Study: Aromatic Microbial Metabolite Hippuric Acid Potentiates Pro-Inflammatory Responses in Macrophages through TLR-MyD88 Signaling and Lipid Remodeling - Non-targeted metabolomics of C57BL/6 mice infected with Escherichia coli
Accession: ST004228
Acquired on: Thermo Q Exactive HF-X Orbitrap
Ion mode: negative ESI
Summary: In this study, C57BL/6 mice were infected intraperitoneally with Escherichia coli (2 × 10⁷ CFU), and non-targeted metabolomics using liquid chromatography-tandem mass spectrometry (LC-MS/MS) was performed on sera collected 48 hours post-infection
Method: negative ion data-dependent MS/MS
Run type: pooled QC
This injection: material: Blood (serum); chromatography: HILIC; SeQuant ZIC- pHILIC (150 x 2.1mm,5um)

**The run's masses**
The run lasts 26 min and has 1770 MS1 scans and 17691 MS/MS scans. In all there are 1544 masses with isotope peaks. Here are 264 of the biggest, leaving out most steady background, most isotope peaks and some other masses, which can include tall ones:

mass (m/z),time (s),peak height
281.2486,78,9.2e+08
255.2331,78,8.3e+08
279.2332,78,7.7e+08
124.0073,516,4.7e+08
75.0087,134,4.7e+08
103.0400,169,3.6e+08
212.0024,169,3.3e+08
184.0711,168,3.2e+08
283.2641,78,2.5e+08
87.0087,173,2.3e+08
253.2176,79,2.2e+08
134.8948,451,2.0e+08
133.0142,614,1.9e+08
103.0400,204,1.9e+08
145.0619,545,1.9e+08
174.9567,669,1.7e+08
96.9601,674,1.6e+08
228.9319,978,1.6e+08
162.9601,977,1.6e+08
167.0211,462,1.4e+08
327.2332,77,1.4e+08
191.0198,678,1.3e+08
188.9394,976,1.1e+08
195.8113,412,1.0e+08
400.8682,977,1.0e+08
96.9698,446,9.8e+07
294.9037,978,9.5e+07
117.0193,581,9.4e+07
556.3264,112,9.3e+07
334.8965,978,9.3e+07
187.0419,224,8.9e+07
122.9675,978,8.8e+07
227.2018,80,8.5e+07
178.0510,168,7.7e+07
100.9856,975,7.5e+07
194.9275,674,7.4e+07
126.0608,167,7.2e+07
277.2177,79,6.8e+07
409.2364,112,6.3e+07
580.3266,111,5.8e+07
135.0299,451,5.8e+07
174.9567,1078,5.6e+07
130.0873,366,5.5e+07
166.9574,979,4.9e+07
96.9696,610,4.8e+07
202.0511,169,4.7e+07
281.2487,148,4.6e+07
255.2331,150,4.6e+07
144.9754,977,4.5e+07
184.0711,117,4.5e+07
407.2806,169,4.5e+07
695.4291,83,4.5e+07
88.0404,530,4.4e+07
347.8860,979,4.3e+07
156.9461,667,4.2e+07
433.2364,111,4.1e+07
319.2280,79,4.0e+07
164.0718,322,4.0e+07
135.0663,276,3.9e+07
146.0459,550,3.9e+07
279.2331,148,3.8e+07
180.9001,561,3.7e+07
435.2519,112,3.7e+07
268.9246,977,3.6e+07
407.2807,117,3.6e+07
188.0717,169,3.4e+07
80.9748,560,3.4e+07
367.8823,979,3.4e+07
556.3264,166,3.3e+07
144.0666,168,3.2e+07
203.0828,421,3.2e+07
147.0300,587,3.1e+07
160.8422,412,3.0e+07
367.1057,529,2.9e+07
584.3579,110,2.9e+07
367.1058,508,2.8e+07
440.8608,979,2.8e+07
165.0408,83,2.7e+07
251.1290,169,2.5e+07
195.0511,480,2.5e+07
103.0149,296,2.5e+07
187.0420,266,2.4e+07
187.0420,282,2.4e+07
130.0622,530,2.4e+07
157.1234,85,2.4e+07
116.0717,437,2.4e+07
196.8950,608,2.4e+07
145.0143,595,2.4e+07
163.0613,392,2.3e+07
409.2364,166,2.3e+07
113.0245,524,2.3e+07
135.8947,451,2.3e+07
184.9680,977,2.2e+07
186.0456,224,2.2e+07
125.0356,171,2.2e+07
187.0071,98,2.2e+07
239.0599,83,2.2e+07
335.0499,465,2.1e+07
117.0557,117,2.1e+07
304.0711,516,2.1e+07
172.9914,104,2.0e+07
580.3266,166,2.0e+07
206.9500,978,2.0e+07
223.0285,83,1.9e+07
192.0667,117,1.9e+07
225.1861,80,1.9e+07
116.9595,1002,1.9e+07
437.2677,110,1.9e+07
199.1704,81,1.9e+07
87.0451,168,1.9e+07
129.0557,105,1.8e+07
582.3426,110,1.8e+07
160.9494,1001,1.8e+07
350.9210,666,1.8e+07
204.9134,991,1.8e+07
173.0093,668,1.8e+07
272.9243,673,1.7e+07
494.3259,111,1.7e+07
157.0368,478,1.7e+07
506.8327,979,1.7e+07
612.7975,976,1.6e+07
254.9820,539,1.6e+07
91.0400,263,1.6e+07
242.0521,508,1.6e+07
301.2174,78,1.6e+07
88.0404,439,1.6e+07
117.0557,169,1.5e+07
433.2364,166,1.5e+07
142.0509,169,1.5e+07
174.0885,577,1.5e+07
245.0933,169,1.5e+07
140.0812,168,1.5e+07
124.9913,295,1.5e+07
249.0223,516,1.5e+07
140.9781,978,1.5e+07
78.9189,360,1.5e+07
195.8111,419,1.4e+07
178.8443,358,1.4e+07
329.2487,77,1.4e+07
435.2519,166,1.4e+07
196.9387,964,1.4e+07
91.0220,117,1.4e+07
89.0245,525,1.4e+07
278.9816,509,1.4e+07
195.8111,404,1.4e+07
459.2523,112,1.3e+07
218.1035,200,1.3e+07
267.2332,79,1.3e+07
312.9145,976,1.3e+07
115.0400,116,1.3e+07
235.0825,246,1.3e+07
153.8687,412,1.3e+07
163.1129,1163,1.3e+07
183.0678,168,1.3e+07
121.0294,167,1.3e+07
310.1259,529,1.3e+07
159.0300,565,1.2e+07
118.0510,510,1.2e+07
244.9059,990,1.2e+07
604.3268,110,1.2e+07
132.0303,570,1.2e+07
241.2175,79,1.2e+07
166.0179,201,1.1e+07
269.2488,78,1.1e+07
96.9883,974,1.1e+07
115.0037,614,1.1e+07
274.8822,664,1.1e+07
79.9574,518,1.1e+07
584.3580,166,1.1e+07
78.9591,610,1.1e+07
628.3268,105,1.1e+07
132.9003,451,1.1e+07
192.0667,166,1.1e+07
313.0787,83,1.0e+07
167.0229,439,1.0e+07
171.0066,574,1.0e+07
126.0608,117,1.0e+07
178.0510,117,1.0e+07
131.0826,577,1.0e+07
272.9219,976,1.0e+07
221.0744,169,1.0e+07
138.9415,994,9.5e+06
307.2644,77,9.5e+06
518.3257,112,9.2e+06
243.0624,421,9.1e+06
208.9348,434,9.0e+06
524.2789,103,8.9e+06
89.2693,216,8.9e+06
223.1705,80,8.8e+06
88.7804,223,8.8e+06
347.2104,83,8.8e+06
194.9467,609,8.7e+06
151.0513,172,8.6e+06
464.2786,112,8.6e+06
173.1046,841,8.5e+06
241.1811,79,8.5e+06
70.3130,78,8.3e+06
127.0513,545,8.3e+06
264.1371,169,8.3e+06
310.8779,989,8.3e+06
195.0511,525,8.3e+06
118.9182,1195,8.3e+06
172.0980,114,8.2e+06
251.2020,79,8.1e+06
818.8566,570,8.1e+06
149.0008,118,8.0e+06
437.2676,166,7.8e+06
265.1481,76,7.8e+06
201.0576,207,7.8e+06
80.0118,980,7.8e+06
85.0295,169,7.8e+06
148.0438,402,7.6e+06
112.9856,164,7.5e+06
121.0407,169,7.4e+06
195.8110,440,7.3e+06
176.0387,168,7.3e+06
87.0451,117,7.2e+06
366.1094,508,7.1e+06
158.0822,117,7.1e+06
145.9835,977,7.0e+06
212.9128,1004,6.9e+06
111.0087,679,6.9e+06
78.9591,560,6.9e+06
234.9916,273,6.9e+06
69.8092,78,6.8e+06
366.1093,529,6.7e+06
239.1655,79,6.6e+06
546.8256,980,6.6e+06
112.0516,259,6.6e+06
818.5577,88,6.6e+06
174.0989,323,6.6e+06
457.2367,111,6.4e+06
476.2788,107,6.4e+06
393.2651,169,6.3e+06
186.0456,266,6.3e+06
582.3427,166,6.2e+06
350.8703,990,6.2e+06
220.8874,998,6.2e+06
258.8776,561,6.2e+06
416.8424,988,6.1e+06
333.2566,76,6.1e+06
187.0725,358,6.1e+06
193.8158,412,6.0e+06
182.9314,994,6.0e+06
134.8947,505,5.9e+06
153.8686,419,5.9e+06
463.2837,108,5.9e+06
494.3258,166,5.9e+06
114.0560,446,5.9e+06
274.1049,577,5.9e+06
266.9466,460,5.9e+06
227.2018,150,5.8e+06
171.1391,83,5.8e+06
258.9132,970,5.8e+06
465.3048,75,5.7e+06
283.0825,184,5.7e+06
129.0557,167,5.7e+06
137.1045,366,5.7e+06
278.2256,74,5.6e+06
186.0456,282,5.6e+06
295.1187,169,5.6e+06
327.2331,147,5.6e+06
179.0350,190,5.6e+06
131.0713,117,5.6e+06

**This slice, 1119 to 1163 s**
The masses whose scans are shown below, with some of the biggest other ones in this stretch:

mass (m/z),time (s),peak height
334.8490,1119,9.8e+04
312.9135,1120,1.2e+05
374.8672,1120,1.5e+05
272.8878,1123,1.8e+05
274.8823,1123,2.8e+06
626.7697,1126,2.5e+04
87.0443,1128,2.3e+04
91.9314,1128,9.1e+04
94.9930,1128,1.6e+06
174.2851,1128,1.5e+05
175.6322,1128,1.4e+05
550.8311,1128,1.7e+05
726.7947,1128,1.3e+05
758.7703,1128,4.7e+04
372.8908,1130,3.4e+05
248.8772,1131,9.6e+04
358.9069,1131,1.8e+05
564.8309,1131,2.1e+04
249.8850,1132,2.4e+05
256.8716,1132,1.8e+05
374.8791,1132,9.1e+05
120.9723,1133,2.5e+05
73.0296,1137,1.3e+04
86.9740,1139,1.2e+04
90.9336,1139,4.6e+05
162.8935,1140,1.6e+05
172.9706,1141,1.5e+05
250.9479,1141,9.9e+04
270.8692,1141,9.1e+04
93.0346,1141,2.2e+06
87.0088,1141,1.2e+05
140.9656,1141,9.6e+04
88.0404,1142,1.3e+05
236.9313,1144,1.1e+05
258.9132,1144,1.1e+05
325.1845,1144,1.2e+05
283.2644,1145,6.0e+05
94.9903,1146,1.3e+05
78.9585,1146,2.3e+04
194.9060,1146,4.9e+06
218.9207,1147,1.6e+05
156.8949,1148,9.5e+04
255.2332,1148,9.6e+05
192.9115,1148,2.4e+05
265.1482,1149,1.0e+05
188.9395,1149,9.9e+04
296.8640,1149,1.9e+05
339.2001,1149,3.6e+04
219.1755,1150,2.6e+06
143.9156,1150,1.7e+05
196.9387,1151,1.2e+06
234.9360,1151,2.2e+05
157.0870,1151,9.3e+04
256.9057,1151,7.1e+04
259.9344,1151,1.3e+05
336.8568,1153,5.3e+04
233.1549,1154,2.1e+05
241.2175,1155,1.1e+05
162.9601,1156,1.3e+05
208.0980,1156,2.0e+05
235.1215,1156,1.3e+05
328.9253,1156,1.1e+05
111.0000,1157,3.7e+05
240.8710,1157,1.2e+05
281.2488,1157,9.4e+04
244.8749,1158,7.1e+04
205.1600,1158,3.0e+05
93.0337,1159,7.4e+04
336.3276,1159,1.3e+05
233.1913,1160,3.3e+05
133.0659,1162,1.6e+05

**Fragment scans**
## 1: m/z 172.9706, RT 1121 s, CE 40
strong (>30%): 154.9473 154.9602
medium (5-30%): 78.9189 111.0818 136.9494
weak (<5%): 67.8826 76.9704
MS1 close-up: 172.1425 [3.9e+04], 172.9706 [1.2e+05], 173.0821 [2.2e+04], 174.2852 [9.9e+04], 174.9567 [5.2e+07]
Reads as inorganic or metal-containing ion. (p = 0.80)

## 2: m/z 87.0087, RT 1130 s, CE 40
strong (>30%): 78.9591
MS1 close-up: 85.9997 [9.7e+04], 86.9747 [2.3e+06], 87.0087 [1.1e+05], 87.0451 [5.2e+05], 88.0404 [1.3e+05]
Tentative composition C3H3O3-. Some main peaks are unassigned, so the spectrum may be mixed. The spectrum may be mixed.

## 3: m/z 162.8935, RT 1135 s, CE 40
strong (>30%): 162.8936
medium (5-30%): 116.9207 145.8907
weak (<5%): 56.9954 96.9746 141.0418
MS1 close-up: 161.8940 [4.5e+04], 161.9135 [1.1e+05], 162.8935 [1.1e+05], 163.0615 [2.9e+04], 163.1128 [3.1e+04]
Reads as inorganic or metal-containing ion. (p = 0.65) The spectrum may be mixed.

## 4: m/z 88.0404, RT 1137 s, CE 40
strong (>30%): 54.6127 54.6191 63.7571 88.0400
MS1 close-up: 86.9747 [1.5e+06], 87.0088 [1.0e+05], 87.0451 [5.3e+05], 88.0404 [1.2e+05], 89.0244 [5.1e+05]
Tentative composition C3H6NO2-. A better scan would help confirm this. Some main peaks are unassigned, so the spectrum may be mixed.

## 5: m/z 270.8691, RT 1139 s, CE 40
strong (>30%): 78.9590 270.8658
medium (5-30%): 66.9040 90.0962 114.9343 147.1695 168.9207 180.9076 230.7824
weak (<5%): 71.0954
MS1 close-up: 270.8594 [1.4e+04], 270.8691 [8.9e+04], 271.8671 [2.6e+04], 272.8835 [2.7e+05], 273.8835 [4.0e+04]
Reads as inorganic or metal-containing ion. (p = 0.65)

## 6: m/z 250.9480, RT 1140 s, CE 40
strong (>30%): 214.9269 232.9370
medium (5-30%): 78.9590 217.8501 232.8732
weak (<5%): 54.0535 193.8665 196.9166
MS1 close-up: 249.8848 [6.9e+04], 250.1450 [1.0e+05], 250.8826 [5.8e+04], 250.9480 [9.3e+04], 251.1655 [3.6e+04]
Reads as inorganic or metal-containing ion. (p = 0.80) The spectrum may be mixed.

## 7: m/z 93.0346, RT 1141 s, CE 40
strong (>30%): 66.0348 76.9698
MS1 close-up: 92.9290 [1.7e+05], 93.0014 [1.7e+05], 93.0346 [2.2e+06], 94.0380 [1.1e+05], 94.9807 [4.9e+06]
Tentative composition C6H5O-. Some main peaks are unassigned, so the spectrum may be mixed.

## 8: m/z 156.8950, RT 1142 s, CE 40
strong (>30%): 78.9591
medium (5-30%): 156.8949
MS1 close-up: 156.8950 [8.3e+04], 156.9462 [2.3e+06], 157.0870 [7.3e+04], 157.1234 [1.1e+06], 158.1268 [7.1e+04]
Reads as inorganic or metal-containing ion. A better scan would help confirm this. (p = 0.78) The spectrum may be mixed.

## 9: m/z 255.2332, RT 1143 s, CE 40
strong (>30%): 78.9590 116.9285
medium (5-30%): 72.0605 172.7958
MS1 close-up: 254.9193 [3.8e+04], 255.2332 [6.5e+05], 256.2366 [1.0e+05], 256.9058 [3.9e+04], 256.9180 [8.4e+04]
Tentative composition C16H31O2-. Some main peaks are unassigned, so the spectrum may be mixed.

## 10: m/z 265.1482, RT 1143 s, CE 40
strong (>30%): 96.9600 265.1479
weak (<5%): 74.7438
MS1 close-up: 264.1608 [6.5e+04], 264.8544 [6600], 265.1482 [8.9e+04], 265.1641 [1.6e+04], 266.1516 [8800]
Likely Dodecyl sulfate, CCCCCCCCCCCCOS(=O)(=O)O or a close isomer (C12H26O4S, [M-H]-). A better scan would help confirm this. (p = 0.85).
Peak assignments:
- 265.1479 C12H25O4S- (precursor)
- 96.9600 HO4S-

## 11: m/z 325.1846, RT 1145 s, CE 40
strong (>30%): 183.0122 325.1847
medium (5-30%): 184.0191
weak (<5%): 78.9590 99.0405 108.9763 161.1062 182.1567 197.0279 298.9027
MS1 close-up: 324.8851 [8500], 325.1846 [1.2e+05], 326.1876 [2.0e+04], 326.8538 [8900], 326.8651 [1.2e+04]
Tentatively Dodecylbenzenesulfonic acid, CCCCCCCCCCCCc1ccc(S(=O)(=O)O)cc1 or a related isomer (C18H30O3S, [M-H]-). A better scan would help confirm this. (p = 0.57).
Peak assignments:
- 325.1847 C18H29O3S- (precursor)
- 197.0279 C9H9O3S-
- 184.0191 C8H8O3S-•
- 183.0122 C8H7O3S-

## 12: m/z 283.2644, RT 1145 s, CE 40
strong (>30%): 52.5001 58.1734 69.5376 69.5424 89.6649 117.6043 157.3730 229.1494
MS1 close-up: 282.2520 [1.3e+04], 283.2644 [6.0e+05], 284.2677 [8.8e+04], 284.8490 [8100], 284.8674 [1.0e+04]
Tentative composition C18H35O2-. A better scan would help confirm this. Some main peaks are unassigned, so the spectrum may be mixed.

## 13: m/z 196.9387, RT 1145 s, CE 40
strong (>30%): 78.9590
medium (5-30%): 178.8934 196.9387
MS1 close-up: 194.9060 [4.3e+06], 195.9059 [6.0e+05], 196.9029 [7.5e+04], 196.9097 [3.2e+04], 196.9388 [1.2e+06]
[M+Na-2H]- of CH6O6P2, probably Medronic acid, O=P(O)(O)CP(=O)(O)O. (p = 0.76). Likely class: Organic phosphonic acids and derivatives. Another ion of the same compound would help confirm this.
Peak assignments:
- 196.9387 CH4NaO6P2- (precursor)
- 78.9590 O3P- metaphosphate

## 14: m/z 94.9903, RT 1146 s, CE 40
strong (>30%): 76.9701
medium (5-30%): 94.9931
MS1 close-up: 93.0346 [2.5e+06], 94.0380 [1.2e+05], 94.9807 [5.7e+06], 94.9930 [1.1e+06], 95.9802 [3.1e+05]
Tentative composition CH4O3P-. Some main peaks are unassigned, so the spectrum may be mixed. The spectrum may be mixed.

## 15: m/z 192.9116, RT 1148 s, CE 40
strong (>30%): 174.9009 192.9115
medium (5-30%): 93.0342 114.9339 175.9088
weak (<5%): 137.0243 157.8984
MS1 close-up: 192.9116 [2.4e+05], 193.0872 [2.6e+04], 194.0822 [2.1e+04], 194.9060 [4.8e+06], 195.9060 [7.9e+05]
Reads as inorganic or metal-containing ion. (p = 0.80)

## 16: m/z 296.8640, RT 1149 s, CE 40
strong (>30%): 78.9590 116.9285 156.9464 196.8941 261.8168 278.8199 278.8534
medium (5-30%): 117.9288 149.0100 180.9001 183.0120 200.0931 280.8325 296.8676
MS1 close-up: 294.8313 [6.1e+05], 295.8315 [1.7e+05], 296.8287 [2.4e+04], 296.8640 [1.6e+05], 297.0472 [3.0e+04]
Reads as inorganic or metal-containing ion. (p = 0.80)

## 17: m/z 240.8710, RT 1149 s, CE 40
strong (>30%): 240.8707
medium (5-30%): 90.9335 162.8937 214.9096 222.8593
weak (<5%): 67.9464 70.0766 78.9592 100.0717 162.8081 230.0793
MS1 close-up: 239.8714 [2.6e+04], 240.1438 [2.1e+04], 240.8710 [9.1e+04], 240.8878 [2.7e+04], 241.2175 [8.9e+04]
Reads as inorganic or metal-containing ion. (p = 0.80) The spectrum may be mixed.

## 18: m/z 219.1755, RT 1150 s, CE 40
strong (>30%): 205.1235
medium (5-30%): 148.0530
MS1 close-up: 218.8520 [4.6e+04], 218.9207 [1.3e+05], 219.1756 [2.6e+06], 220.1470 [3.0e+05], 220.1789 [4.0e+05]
Tentative composition C15H23O-. Some main peaks are unassigned, so the spectrum may be mixed.

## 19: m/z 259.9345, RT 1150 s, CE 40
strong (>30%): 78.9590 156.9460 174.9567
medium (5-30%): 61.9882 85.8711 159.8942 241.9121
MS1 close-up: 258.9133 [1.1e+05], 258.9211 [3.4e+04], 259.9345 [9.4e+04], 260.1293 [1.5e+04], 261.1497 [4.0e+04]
Reads as inorganic or metal-containing ion. (p = 0.80)

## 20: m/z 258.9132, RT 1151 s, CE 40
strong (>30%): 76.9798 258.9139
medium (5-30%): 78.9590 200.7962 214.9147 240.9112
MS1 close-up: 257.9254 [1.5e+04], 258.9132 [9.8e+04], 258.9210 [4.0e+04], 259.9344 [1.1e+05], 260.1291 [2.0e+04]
Reads as inorganic or metal-containing ion. (p = 0.65)

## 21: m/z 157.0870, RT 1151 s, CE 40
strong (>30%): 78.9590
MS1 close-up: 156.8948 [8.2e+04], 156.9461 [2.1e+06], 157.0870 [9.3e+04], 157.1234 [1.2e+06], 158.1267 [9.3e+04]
Reads as inorganic or metal-containing ion. (p = 0.80) The spectrum may be mixed.

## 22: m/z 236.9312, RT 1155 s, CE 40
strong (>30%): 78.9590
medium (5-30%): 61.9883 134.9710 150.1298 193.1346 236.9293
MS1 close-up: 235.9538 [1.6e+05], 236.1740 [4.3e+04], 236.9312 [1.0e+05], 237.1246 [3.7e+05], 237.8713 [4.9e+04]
Reads as inorganic or metal-containing ion. (p = 0.80) The spectrum may be mixed.

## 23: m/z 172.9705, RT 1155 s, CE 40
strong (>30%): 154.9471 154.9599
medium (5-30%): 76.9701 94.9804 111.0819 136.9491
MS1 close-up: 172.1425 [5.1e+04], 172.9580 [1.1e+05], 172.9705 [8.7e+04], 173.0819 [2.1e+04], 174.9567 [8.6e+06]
Reads as inorganic or metal-containing ion. (p = 0.80) The spectrum may be mixed.

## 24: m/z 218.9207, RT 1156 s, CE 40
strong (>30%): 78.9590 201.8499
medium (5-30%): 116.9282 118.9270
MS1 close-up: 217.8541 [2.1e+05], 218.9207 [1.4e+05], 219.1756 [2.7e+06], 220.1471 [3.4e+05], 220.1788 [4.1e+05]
Reads as inorganic or metal-containing ion. (p = 0.80) The spectrum may be mixed.

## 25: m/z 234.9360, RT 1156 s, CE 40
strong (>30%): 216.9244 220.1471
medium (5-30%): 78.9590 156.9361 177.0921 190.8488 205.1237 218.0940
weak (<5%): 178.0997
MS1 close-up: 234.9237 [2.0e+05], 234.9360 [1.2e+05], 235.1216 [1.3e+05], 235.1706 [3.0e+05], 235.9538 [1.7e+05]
Reads as inorganic or metal-containing ion. (p = 0.80) The spectrum may be mixed.

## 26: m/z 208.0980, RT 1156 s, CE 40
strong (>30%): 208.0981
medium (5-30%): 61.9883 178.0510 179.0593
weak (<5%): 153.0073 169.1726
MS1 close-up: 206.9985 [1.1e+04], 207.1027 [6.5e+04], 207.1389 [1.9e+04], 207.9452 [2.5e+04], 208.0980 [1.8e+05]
The ion is C11H14NO3-. (p = 0.99).
Peak assignments:
- 208.0981 C11H14NO3- (precursor)
- 179.0593 C9H9NO3-•
- 178.0510 C9H8NO3- (C2H6 lost)

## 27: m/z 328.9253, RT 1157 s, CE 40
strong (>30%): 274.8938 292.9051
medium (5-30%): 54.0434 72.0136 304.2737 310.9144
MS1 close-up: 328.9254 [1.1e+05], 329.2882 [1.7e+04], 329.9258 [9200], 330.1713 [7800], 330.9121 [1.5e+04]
Reads as inorganic or metal-containing ion. (p = 0.65)

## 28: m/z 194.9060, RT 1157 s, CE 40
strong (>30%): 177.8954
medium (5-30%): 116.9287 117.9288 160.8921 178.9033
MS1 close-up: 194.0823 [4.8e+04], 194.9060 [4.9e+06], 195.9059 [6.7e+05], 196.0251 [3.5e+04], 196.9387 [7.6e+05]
Reads as inorganic or metal-containing ion. (p = 0.80)

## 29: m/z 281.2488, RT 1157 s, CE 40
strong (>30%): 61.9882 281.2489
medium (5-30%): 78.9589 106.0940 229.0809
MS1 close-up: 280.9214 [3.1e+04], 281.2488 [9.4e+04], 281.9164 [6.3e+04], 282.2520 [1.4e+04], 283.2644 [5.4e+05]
Tentative composition C18H33O2-.

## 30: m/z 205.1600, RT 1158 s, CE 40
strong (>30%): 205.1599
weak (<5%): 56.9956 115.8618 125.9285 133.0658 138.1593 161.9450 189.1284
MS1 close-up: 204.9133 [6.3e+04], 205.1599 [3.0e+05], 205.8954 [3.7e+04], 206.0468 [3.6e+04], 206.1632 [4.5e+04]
C14H21O-; most likely C14H22O as [M-H]-. No structure assigned.

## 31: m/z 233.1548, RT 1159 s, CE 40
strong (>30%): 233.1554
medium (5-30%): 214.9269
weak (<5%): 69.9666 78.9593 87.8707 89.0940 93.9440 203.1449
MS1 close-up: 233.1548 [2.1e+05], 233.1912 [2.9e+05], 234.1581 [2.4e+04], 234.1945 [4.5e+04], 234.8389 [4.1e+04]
Tentative composition C15H21O2-. The spectrum may be mixed.

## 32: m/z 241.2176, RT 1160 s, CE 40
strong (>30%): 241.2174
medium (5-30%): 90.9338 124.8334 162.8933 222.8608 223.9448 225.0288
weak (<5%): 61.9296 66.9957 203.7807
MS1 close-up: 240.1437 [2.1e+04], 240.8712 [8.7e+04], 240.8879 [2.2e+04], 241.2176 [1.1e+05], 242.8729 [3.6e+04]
Tentative composition C15H29O2-. The spectrum may be mixed.

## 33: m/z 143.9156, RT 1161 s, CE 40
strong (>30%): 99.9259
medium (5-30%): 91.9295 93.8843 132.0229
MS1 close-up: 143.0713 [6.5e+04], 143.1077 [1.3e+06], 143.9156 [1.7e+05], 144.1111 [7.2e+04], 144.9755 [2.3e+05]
Reads as inorganic or metal-containing ion. (p = 0.65)

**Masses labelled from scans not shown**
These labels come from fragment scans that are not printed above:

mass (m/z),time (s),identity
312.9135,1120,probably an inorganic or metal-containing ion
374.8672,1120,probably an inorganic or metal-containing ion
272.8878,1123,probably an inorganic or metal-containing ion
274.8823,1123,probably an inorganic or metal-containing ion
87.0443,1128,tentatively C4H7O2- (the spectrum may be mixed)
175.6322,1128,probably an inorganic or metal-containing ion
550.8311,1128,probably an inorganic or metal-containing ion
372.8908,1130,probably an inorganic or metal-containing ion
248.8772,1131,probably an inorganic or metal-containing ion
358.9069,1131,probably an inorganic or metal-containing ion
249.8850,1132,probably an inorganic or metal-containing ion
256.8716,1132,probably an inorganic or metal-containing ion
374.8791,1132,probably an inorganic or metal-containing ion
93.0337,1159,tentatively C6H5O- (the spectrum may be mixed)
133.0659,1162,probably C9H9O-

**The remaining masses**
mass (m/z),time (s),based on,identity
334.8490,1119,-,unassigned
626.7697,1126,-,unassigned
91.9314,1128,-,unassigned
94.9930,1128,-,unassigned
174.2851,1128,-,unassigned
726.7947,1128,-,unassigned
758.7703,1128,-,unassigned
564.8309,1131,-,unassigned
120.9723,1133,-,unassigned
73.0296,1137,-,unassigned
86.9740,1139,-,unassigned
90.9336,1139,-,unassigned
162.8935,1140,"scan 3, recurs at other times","probably an inorganic or metal-containing ion (perhaps background, or a peak's tail)"
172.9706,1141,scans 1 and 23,probably an inorganic or metal-containing ion
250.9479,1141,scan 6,probably an inorganic or metal-containing ion
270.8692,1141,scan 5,probably an inorganic or metal-containing ion
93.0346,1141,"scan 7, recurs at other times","tentatively C6H5O- (the spectrum may be mixed) (perhaps background, or a peak's tail)"
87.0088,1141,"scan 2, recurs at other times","tentatively C3H3O3- (the spectrum may be mixed) (perhaps background, or a peak's tail)"
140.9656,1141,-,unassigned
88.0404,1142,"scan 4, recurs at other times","tentatively C3H6NO2- (the spectrum may be mixed) (perhaps background, or a peak's tail)"
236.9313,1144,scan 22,probably an inorganic or metal-containing ion
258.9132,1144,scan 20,probably an inorganic or metal-containing ion
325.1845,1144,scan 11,"tentatively Dodecylbenzenesulfonic acid or an isomer, C18H30O3S [M-H]-, usually a lab contaminant"
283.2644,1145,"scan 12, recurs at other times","tentatively C18H35O2- (the spectrum may be mixed) (perhaps background, or a peak's tail)"
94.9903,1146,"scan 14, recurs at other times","tentatively CH4O3P- (the spectrum may be mixed) (perhaps background, or a peak's tail)"
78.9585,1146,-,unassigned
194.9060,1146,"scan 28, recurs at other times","probably an inorganic or metal-containing ion (perhaps background, or a peak's tail)"
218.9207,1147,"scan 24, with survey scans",probably an isotope peak of 216.9254
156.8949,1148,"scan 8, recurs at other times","probably an inorganic or metal-containing ion (perhaps background, or a peak's tail)"
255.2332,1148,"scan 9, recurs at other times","tentatively C16H31O2- (the spectrum may be mixed) (perhaps background, or a peak's tail)"
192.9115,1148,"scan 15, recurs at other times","probably an inorganic or metal-containing ion (perhaps background, or a peak's tail)"
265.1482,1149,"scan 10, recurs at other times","likely Dodecyl sulfate or an isomer, C12H26O4S [M-H]-, usually a lab contaminant (perhaps background, or a peak's tail)"
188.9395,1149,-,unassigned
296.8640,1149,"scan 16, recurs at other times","probably an inorganic or metal-containing ion (perhaps background, or a peak's tail)"
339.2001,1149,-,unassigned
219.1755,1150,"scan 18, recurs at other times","tentatively C15H23O- (the spectrum may be mixed) (perhaps background, or a peak's tail)"
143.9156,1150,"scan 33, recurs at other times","probably an inorganic or metal-containing ion (perhaps background, or a peak's tail)"
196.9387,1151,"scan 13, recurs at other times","likely Medronic acid, CH6O6P2 [M+Na-2H]- (perhaps background, or a peak's tail)"
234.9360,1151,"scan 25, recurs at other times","probably an inorganic or metal-containing ion (perhaps background, or a peak's tail)"
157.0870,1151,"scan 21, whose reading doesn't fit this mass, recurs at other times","unassigned (perhaps background, or a peak's tail)"
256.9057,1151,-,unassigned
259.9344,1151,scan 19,probably an inorganic or metal-containing ion
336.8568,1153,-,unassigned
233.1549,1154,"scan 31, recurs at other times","tentatively C15H21O2- (the spectrum may be mixed) (perhaps background, or a peak's tail)"
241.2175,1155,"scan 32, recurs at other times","tentatively C15H29O2- (the spectrum may be mixed) (perhaps background, or a peak's tail)"
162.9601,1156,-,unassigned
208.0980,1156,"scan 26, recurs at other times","C11H14NO3- (perhaps background, or a peak's tail)"
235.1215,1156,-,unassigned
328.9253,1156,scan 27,probably an inorganic or metal-containing ion
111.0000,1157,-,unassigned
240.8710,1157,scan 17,probably an inorganic or metal-containing ion
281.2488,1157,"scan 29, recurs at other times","tentatively C18H33O2- (perhaps background, or a peak's tail)"
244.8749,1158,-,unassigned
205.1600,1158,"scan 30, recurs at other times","probably C14H22O [M-H]- (perhaps background, or a peak's tail)"
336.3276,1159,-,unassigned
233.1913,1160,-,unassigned